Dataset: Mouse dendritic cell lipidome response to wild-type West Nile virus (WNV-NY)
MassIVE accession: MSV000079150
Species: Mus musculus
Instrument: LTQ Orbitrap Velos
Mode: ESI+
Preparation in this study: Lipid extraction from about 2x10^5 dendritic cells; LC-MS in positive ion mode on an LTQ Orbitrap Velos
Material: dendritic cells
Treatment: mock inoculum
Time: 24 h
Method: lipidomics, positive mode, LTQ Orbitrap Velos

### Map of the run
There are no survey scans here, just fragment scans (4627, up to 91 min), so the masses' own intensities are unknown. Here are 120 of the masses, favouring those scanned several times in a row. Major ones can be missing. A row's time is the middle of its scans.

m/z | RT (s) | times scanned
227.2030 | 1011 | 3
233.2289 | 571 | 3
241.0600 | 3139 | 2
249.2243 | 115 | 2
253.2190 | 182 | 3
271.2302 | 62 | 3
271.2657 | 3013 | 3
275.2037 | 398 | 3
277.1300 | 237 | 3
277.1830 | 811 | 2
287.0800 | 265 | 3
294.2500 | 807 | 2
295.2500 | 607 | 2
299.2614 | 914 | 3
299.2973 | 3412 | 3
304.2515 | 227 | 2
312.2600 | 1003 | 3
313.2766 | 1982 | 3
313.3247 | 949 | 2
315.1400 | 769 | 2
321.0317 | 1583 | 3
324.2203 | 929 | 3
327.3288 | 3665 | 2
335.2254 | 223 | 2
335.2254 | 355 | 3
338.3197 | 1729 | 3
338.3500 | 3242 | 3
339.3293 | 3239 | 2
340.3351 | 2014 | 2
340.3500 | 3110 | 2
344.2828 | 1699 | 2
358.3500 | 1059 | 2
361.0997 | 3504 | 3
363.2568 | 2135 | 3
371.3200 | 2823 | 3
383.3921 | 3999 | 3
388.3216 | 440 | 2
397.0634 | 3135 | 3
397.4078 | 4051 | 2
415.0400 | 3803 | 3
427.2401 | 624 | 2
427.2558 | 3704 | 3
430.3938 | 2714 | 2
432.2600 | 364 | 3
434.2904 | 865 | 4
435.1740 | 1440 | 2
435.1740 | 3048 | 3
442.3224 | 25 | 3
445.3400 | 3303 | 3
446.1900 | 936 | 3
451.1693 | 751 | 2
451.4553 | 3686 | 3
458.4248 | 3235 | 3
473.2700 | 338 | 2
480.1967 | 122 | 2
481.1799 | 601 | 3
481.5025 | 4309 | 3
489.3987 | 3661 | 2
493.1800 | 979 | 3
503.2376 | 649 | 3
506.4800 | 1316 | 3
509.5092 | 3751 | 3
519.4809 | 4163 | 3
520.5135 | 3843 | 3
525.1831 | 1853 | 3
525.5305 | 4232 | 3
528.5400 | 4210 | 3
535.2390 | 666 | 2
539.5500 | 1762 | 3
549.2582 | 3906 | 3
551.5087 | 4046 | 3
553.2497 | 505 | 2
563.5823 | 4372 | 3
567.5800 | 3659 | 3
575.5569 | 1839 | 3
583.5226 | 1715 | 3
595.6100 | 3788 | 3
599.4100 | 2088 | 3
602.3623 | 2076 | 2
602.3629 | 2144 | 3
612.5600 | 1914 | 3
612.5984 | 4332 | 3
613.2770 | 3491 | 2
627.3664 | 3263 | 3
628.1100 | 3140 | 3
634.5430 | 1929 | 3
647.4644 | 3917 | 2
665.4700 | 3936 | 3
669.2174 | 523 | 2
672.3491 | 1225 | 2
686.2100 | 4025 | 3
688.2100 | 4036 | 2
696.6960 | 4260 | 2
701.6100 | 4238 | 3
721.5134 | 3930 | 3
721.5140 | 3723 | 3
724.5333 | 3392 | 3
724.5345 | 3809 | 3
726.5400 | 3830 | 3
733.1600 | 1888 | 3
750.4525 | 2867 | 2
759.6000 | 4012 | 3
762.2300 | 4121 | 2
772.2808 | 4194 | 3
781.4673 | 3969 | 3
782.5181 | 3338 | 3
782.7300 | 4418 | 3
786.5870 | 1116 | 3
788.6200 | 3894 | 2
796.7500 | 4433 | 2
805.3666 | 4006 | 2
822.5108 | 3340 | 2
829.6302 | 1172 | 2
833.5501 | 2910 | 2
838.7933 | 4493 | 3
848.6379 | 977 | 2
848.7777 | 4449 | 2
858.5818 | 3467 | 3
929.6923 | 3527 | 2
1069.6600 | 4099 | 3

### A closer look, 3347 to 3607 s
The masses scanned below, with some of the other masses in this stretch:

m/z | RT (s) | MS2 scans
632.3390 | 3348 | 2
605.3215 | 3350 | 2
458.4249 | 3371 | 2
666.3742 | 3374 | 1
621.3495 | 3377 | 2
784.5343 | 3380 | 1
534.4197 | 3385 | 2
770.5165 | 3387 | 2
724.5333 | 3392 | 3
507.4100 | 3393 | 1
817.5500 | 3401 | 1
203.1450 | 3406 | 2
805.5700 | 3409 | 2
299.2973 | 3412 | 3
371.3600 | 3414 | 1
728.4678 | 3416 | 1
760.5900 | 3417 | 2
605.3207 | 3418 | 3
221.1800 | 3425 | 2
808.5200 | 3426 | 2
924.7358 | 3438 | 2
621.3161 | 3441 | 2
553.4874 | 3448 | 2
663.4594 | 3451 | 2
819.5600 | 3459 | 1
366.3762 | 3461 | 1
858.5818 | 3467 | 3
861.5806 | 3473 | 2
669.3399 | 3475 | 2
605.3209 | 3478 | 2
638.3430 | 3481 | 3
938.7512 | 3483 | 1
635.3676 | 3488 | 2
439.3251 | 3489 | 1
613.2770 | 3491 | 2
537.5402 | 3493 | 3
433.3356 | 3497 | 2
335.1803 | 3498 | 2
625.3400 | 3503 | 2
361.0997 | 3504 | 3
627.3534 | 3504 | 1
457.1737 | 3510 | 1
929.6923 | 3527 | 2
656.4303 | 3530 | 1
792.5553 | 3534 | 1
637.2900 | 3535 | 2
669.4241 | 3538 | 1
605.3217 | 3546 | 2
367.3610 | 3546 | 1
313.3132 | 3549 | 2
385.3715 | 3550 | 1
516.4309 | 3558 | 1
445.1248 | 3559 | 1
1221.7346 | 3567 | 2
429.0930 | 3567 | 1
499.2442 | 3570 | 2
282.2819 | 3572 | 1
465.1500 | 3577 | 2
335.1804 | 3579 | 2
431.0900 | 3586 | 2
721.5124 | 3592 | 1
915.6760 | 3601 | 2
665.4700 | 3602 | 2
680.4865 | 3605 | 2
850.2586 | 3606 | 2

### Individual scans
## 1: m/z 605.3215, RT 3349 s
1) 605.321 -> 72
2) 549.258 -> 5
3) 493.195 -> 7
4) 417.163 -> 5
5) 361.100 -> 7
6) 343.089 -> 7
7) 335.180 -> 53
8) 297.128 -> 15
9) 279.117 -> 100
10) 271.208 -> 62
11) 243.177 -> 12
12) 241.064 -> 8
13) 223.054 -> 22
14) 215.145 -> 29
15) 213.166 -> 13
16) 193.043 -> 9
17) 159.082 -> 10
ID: [M+H]+ of Bis (2,4-di-tert-butylphenyl) pentaerythritol diphosphite (C33H50O6P2); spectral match. CC(C)(C)c1ccc(OP2OCC3(CO2)COP(Oc2ccc(C(C)(C)C)cc2C(C)(C)C)OC3)c(C(C)(C)C)c1.
Assigned peaks: 159.082 = C11H11O+; 213.166 = C16H21+; 215.145 = C15H19O+; 223.054 = C11H12O3P+; 243.177 = C17H23O+; 271.208 = C19H27O+; 279.117 = C15H20O3P+; 335.180 = C19H28O3P+; 605.321 = C33H51O6P2+ precursor

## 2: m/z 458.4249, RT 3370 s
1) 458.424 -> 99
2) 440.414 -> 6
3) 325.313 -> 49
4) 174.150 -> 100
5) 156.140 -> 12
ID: Ion C27H56NO4+, likely [M+H]+ of C27H55NO4; structure open. Confidence 0.94. Class: Fatty Acyls.
Assigned peaks: 156.140 = C9H18NO+; 174.150 = C9H20NO2+; 325.313 = C21H41O2+; 440.414 = C27H54NO3+; 458.424 = C27H56NO4+ precursor
Candidates for C27H55NO4 [M+H]+, with the chance of each: CCCCCCCCCCCCCCCCCC(=O)OC(C)CN(CC(C)O)CC(C)O (in silico), p=10%; none of these, p=90%

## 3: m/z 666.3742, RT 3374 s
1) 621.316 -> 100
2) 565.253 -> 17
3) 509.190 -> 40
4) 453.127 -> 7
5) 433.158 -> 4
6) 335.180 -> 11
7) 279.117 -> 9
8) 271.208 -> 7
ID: Precursor loses C2H7N to 621.316. Formula candidates: C35H58NO7P2+ 0.56. Top candidate: [M+H]+ of C35H57NO7P2. Under C35H58NO7P2+: fragments: 621.316 C33H51O7P2+, 565.253 C29H43O7P2+, 509.190 C25H35O7P2+, 453.127 C21H27O7P2+, 433.158 C19H31O7P2+, 335.180 C19H28O3P+, 279.117 C15H20O3P+, 271.208 C19H27O+.

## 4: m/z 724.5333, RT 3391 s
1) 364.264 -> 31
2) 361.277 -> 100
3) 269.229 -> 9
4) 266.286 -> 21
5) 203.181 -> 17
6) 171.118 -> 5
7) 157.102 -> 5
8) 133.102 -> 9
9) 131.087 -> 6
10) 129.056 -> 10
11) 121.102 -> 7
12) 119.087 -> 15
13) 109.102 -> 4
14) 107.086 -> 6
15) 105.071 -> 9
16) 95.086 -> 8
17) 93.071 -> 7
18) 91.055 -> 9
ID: Ion formula C41H75NO7P+; adduct and structure open. Confidence 1.00. Class: Glycerophospholipids.
Assigned peaks: 91.055 = C7H7+; 93.071 = C7H9+; 95.086 = C7H11+; 105.071 = C8H9+; 107.086 = C8H11+; 109.102 = C8H13+; 119.087 = C9H11+; 121.102 = C9H13+; 129.056 = C6H9O3+; 131.087 = C10H11+; 133.102 = C10H13+; 157.102 = C12H13+; 171.118 = C13H15+; 203.181 = C15H23+; 266.286 = C18H36N+; 269.229 = C20H29+; 361.277 = C23H37O3+; 364.264 = C18H39NO4P+

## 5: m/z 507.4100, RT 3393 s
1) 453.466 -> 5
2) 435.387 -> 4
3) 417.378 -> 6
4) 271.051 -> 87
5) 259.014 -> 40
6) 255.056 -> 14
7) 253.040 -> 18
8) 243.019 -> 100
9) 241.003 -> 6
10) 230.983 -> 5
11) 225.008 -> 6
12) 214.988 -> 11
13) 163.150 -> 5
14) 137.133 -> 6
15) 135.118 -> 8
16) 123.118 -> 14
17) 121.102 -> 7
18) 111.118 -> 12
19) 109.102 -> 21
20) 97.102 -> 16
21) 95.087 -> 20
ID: By mass alone: 137.133 C10H17+, 135.118 C10H15+, 123.118 C9H15+, 121.102 C9H13+, 111.118 C8H15+, 109.102 C8H13+, 97.102 C7H13+, 95.087 C7H11+.

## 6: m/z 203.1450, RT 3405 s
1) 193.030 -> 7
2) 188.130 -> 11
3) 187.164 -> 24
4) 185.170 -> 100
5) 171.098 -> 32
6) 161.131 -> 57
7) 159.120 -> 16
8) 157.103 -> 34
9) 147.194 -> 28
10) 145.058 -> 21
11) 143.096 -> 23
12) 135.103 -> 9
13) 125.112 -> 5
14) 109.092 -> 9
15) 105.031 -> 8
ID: Tentative composition C14H19O+. Possibly formed in the source. Some main peaks are unassigned, so the spectrum may be mixed.

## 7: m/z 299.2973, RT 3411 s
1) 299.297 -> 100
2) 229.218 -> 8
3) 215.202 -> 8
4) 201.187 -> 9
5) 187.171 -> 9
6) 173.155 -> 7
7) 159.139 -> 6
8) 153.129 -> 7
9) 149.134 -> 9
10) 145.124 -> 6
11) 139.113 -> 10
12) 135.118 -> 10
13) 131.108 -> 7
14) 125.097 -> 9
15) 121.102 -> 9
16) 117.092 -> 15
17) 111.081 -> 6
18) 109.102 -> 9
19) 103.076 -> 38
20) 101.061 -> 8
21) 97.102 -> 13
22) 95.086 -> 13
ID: Ion formula C19H39O2+; adduct and structure open. Confidence 1.00. Class: Fatty Acyls.
Assigned peaks: 95.086 = C7H11+; 97.102 = C7H13+; 101.061 = C5H9O2+; 103.076 = C5H11O2+; 109.102 = C8H13+; 111.081 = C7H11O+; 117.092 = C6H13O2+; 121.102 = C9H13+; 125.097 = C8H13O+; 131.108 = C7H15O2+; 135.118 = C10H15+; 139.113 = C9H15O+; 145.124 = C8H17O2+; 149.134 = C11H17+; 153.129 = C10H17O+; 159.139 = C9H19O2+; 173.155 = C10H21O2+; 187.171 = C11H23O2+; 201.187 = C12H25O2+; 215.202 = C13H27O2+; 229.218 = C14H29O2+; 299.297 = C19H39O2+ precursor

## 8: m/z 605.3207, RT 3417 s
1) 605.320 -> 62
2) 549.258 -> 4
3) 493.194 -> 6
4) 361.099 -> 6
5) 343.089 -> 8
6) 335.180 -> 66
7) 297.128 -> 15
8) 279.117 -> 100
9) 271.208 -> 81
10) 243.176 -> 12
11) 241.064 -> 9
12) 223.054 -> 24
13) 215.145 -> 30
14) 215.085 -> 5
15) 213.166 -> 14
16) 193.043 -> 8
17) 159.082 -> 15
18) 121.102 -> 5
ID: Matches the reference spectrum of Bis (2,4-di-tert-butylphenyl) pentaerythritol diphosphite. Formula C33H50O6P2, ion [M+H]+, structure CC(C)(C)c1ccc(OP2OCC3(CO2)COP(Oc2ccc(C(C)(C)C)cc2C(C)(C)C)OC3)c(C(C)(C)C)c1. A positional isomer or stereoisomer could give the same spectrum.
Assigned peaks: 159.082 = C11H11O+; 213.166 = C16H21+; 215.145 = C15H19O+; 223.054 = C11H12O3P+; 243.176 = C17H23O+; 271.208 = C19H27O+; 279.117 = C15H20O3P+; 335.180 = C19H28O3P+; 605.320 = C33H51O6P2+ precursor

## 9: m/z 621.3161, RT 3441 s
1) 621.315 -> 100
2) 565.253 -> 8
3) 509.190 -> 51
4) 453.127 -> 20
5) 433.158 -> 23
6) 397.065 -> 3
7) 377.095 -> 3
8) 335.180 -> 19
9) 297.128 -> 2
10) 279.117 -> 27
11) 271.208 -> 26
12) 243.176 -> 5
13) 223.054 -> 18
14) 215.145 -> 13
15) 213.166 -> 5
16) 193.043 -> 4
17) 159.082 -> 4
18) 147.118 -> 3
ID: Ion C33H51O7P2+, likely [M+H]+ of C33H50O7P2; structure open. Confidence 0.96. Class: Benzene and substituted derivatives.
Assigned peaks: 147.118 = C11H15+; 159.082 = C11H11O+; 213.166 = C16H21+; 215.145 = C15H19O+; 223.054 = C11H12O3P+; 243.176 = C17H23O+; 271.208 = C19H27O+; 279.117 = C15H20O3P+; 297.128 = C15H22O4P+; 335.180 = C19H28O3P+; 377.095 = C15H23O7P2+; 397.065 = C17H19O7P2+; 433.158 = C19H31O7P2+; 453.127 = C21H27O7P2+; 509.190 = C25H35O7P2+; 565.253 = C29H43O7P2+; 621.315 = C33H51O7P2+ precursor

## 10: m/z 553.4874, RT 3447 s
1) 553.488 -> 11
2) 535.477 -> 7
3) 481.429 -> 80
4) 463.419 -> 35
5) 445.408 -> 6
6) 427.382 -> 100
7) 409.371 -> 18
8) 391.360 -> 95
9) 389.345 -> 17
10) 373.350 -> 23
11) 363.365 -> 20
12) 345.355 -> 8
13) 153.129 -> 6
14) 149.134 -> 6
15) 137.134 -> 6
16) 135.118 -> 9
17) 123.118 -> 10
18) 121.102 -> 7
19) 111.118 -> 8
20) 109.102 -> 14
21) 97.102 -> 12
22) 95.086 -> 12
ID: Tentative composition C34H65O5+. Confidence 0.60.
Assigned peaks: 95.086 = C7H11+; 97.102 = C7H13+; 109.102 = C8H13+; 111.118 = C8H15+; 121.102 = C9H13+; 123.118 = C9H15+; 135.118 = C10H15+; 137.134 = C10H17+; 149.134 = C11H17+; 153.129 = C10H17O+; 345.355 = C25H45+; 363.365 = C25H47O+; 391.360 = C26H47O2+; 409.371 = C26H49O3+; 427.382 = C26H51O4+; 463.419 = C30H55O3+; 481.429 = C30H57O4+; 535.477 = C34H63O4+; 553.488 = C34H65O5+ precursor

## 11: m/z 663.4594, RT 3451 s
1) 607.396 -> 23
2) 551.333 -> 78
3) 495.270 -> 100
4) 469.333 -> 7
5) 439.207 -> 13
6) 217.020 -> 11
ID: Likely Tris(2,4-di-tert-butylphenyl)phosphate, CC(C)(C)c1ccc(OP(=O)(Oc2ccc(C(C)(C)C)cc2C(C)(C)C)Oc2ccc(C(C)(C)C)cc2C(C)(C)C)c(C(C)(C)C)c1 (C42H63O4P, [M+H]+). Confidence 0.80. Class: Organic phosphoric acids and derivatives.
Assigned peaks: 439.207 = C26H32O4P+; 495.270 = C30H40O4P+; 551.333 = C34H48O4P+; 607.396 = C38H56O4P+
Candidates for C42H63O4P [M+H]+, with the chance of each: Tris(2,4-di-tert-butylphenyl)phosphate, CC(C)(C)c1ccc(OP(=O)(Oc2ccc(C(C)(C)C)cc2C(C)(C)C)Oc2ccc(C(C)(C)C)cc2C(C)(C)C)c(C(C)(C)C)c1, p=80%; tris(3,5-ditert-butylphenyl) phosphate, CC(C)(C)c1cc(OP(=O)(Oc2cc(C(C)(C)C)cc(C(C)(C)C)c2)Oc2cc(C(C)(C)C)cc(C(C)(C)C)c2)cc(C(C)(C)C)c1, p=4%; none of these, p=16%

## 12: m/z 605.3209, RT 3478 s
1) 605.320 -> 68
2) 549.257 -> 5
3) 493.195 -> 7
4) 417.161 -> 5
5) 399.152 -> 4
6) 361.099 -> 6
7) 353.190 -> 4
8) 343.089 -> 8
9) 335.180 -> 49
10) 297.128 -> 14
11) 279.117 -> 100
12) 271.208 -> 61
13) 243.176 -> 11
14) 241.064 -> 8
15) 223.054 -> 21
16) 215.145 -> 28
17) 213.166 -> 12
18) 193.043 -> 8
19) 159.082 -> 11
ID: [M+H]+ of Bis (2,4-di-tert-butylphenyl) pentaerythritol diphosphite (C33H50O6P2); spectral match. CC(C)(C)c1ccc(OP2OCC3(CO2)COP(Oc2ccc(C(C)(C)C)cc2C(C)(C)C)OC3)c(C(C)(C)C)c1.
Assigned peaks: 159.082 = C11H11O+; 213.166 = C16H21+; 215.145 = C15H19O+; 223.054 = C11H12O3P+; 243.176 = C17H23O+; 271.208 = C19H27O+; 279.117 = C15H20O3P+; 335.180 = C19H28O3P+; 605.320 = C33H51O6P2+ precursor

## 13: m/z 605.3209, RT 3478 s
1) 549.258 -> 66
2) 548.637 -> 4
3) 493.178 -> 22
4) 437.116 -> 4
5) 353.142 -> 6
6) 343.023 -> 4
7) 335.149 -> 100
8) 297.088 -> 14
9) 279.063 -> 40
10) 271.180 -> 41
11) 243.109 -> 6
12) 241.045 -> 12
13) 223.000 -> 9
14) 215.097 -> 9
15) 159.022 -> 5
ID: Ion formula C33H51O6P2+; adduct and structure open. This scan alone may not settle the call.

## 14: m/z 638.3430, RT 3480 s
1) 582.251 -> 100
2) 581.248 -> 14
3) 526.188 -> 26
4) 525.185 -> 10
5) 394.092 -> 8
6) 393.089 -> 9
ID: Tentative composition C33H54NO7P2+. Another ion of the same compound would help confirm this. Some main peaks are unassigned, so the spectrum may be mixed.

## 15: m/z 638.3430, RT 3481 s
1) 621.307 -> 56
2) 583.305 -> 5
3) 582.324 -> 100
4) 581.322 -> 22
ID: Tentative composition C33H54NO7P2+. Another ion of the same compound would help confirm this.

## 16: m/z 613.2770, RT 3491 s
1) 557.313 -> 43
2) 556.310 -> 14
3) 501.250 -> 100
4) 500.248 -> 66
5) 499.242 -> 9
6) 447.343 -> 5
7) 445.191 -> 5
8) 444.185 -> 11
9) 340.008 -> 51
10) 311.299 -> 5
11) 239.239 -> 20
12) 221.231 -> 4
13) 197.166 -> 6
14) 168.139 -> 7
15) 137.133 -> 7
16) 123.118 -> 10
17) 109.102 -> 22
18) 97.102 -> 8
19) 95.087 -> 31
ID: By mass alone: 137.133 C10H17+, 123.118 C9H15+, 109.102 C8H13+, 97.102 C7H13+, 95.087 C7H11+.

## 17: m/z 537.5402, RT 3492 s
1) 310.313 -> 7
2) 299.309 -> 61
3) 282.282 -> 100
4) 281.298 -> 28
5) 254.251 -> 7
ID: Ion C34H69N2O2+, likely [M+H]+ of C34H68N2O2; structure open. Confidence 0.99. Class: Fatty Acyls.
Assigned peaks: 254.251 = C16H32NO+; 281.298 = C18H37N2+; 282.282 = C18H36NO+; 299.309 = C18H39N2O+; 310.313 = C20H40NO+

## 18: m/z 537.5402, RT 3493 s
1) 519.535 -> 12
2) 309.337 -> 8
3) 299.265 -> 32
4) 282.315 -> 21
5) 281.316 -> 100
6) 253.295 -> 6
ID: Ion formula C34H69N2O2+; adduct and structure open. This scan alone may not settle the call. Some main peaks are unassigned, so the spectrum may be mixed.

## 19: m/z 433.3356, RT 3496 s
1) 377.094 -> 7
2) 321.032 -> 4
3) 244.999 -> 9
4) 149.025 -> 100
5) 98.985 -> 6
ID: Formula candidates: C27H45O4+ 0.25.

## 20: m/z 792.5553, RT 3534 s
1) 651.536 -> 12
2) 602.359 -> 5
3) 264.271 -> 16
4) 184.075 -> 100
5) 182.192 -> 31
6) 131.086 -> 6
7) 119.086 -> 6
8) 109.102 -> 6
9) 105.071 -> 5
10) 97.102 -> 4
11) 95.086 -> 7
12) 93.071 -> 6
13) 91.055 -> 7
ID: Precursor loses C2H8NO4P to 651.536. By mass alone: 131.086 C10H11+, 119.086 C9H11+, 109.102 C8H13+, 95.086 C7H11+, 93.071 C7H9+, 91.055 C7H7+.

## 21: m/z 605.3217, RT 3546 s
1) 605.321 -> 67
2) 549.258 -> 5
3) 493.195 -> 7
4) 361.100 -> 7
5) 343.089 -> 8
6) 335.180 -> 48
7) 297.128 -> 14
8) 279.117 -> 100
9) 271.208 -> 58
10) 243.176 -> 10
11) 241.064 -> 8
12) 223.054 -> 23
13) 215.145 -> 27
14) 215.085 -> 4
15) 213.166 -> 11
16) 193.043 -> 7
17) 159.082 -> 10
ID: Bis (2,4-di-tert-butylphenyl) pentaerythritol diphosphite, CC(C)(C)c1ccc(OP2OCC3(CO2)COP(Oc2ccc(C(C)(C)C)cc2C(C)(C)C)OC3)c(C(C)(C)C)c1 or a close isomer (C33H50O6P2, [M+H]+). Confidence 0.91.
Assigned peaks: 159.082 = C11H11O+; 213.166 = C16H21+; 215.085 = C10H16O3P+; 215.145 = C15H19O+; 223.054 = C11H12O3P+; 243.176 = C17H23O+; 271.208 = C19H27O+; 279.117 = C15H20O3P+; 335.180 = C19H28O3P+; 343.089 = C15H21O5P2+; 361.100 = C15H23O6P2+; 493.195 = C25H35O6P2+; 549.258 = C29H43O6P2+; 605.321 = C33H51O6P2+ precursor
Candidates for C33H50O6P2 [M+H]+, with the chance of each: Bis (2,4-di-tert-butylphenyl) pentaerythritol diphosphite, CC(C)(C)c1ccc(OP2OCC3(CO2)COP(Oc2ccc(C(C)(C)C)cc2C(C)(C)C)OC3)c(C(C)(C)C)c1, p=41%; none of these, p=59%

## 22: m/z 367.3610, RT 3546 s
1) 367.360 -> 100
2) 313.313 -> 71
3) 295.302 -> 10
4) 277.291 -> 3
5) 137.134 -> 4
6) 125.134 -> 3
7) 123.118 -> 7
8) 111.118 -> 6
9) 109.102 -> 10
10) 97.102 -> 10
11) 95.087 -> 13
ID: Ion formula C24H47O2+; adduct and structure open. Confidence 0.92.
Assigned peaks: 95.087 = C7H11+; 97.102 = C7H13+; 109.102 = C8H13+; 111.118 = C8H15+; 123.118 = C9H15+; 125.134 = C9H17+; 137.134 = C10H17+; 277.291 = C20H37+; 295.302 = C20H39O+; 313.313 = C20H41O2+; 367.360 = C24H47O2+ precursor

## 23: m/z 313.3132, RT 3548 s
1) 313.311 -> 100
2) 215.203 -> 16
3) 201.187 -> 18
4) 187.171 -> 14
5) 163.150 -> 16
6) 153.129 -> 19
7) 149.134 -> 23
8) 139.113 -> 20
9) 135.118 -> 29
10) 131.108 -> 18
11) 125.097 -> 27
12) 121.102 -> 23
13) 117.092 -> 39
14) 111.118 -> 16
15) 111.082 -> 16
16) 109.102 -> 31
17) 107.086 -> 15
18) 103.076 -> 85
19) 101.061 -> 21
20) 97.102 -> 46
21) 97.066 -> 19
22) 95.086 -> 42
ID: Ion formula C20H41O2+; adduct and structure open. Confidence 1.00. Class: Fatty Acyls.
Assigned peaks: 95.086 = C7H11+; 97.066 = C6H9O+; 97.102 = C7H13+; 101.061 = C5H9O2+; 103.076 = C5H11O2+; 107.086 = C8H11+; 109.102 = C8H13+; 111.082 = C7H11O+; 111.118 = C8H15+; 117.092 = C6H13O2+; 121.102 = C9H13+; 125.097 = C8H13O+; 131.108 = C7H15O2+; 135.118 = C10H15+; 139.113 = C9H15O+; 149.134 = C11H17+; 153.129 = C10H17O+; 163.150 = C12H19+; 187.171 = C11H23O2+; 201.187 = C12H25O2+; 215.203 = C13H27O2+; 313.311 = C20H41O2+ precursor

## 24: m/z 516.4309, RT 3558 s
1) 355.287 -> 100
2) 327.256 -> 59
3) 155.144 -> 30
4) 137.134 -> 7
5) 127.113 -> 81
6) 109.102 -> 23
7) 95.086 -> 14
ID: Ion C29H58NO6+, likely [M+NH4]+ of C29H54O6; structure open. Confidence 0.96. Class: Glycerolipids.
Assigned peaks: 95.086 = C7H11+; 109.102 = C8H13+; 127.113 = C8H15O+; 137.134 = C10H17+; 155.144 = C10H19O+; 327.256 = C19H35O4+; 355.287 = C21H39O4+

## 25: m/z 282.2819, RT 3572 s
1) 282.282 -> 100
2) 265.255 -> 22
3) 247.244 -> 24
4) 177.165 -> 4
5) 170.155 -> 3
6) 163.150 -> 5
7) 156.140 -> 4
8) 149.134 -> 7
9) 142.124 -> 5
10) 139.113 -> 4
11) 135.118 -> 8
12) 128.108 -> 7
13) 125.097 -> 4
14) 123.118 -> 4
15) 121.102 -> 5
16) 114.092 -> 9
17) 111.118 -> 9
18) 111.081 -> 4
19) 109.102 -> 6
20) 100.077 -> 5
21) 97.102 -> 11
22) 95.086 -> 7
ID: Ion formula C18H36NO+; adduct and structure open. Confidence 1.00. Class: Fatty Acyls.
Assigned peaks: 95.086 = C7H11+; 97.102 = C7H13+; 100.077 = C5H10NO+; 109.102 = C8H13+; 111.081 = C7H11O+; 111.118 = C8H15+; 114.092 = C6H12NO+; 121.102 = C9H13+; 123.118 = C9H15+; 125.097 = C8H13O+; 128.108 = C7H14NO+; 135.118 = C10H15+; 139.113 = C9H15O+; 142.124 = C8H16NO+; 149.134 = C11H17+; 156.140 = C9H18NO+; 170.155 = C10H20NO+; 247.244 = C18H31+; 265.255 = C18H33O+; 282.282 = C18H36NO+ precursor

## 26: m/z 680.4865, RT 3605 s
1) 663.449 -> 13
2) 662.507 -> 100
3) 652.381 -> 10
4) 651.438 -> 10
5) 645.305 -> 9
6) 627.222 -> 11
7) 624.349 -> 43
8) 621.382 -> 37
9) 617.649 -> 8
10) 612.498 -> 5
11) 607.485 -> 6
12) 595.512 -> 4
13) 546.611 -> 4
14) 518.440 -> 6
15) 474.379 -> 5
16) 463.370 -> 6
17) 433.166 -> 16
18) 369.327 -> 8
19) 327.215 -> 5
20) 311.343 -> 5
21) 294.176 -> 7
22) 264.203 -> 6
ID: Tentative composition C42H67NO4P+. Another ion of the same compound would help confirm this. Some main peaks are unassigned, so the spectrum may be mixed.

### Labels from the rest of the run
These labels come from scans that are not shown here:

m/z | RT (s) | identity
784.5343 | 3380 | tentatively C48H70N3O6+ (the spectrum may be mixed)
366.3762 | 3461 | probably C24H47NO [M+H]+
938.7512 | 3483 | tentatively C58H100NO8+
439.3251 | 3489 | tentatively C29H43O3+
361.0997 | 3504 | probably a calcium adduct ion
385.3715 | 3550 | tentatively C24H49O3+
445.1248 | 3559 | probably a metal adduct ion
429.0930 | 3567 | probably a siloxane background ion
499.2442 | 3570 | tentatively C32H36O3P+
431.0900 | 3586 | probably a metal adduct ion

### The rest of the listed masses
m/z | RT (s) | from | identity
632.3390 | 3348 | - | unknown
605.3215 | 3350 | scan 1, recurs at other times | putatively Bis (2,4-di-tert-butylphenyl) pentaerythritol diphosphite, C33H50O6P2 [M+H]+, usually a lab contaminant (perhaps background, or a peak's tail)
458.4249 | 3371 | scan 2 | probably C27H55NO4 [M+H]+
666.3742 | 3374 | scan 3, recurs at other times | unknown (perhaps background, or a peak's tail)
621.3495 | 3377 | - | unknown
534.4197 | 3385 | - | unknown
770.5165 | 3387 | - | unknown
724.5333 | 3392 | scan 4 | C41H75NO7P+
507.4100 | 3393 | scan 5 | unknown
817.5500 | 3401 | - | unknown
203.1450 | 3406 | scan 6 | tentatively C14H19O+ (the spectrum may be mixed)
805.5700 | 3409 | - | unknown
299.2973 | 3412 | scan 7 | C19H39O2+
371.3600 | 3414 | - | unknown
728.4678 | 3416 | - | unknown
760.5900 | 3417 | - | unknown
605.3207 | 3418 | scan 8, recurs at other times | putatively Bis (2,4-di-tert-butylphenyl) pentaerythritol diphosphite, C33H50O6P2 [M+H]+, usually a lab contaminant (perhaps background, or a peak's tail)
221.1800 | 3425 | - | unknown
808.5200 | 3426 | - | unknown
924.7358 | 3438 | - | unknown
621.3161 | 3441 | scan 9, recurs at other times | probably C33H50O7P2 [M+H]+ (perhaps background, or a peak's tail)
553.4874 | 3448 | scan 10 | tentatively C34H65O5+
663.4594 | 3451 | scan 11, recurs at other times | likely Tris(2,4-di-tert-butylphenyl)phosphate, C42H63O4P [M+H]+, usually a lab contaminant (perhaps background, or a peak's tail)
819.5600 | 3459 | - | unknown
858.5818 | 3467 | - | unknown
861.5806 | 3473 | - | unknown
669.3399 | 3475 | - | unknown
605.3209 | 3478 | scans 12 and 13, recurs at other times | putatively Bis (2,4-di-tert-butylphenyl) pentaerythritol diphosphite, C33H50O6P2 [M+H]+, usually a lab contaminant (perhaps background, or a peak's tail)
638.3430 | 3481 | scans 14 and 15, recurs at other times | tentatively C33H54NO7P2+ (the spectrum may be mixed) (perhaps background, or a peak's tail)
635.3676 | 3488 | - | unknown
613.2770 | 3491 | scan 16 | unknown
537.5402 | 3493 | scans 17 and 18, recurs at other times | probably C34H68N2O2 [M+H]+ (perhaps background, or a peak's tail)
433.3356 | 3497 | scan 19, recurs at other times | unknown (perhaps background, or a peak's tail)
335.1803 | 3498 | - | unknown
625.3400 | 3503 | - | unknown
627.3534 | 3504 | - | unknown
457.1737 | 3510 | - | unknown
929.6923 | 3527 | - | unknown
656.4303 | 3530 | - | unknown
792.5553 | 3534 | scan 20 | unknown
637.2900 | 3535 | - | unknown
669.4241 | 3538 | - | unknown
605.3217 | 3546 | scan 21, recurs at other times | Bis (2,4-di-tert-butylphenyl) pentaerythritol diphosphite or an isomer, C33H50O6P2 [M+H]+, usually a lab contaminant (perhaps background, or a peak's tail)
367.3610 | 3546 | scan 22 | C24H47O2+
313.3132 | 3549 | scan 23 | C20H41O2+
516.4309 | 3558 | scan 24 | probably C29H54O6 [M+NH4]+
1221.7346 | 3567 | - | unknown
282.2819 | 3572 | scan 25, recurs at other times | C18H36NO+ (perhaps background, or a peak's tail)
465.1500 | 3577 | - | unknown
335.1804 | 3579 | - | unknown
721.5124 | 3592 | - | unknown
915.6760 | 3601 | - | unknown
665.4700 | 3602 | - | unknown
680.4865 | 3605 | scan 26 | tentatively C42H67NO4P+ (the spectrum may be mixed)
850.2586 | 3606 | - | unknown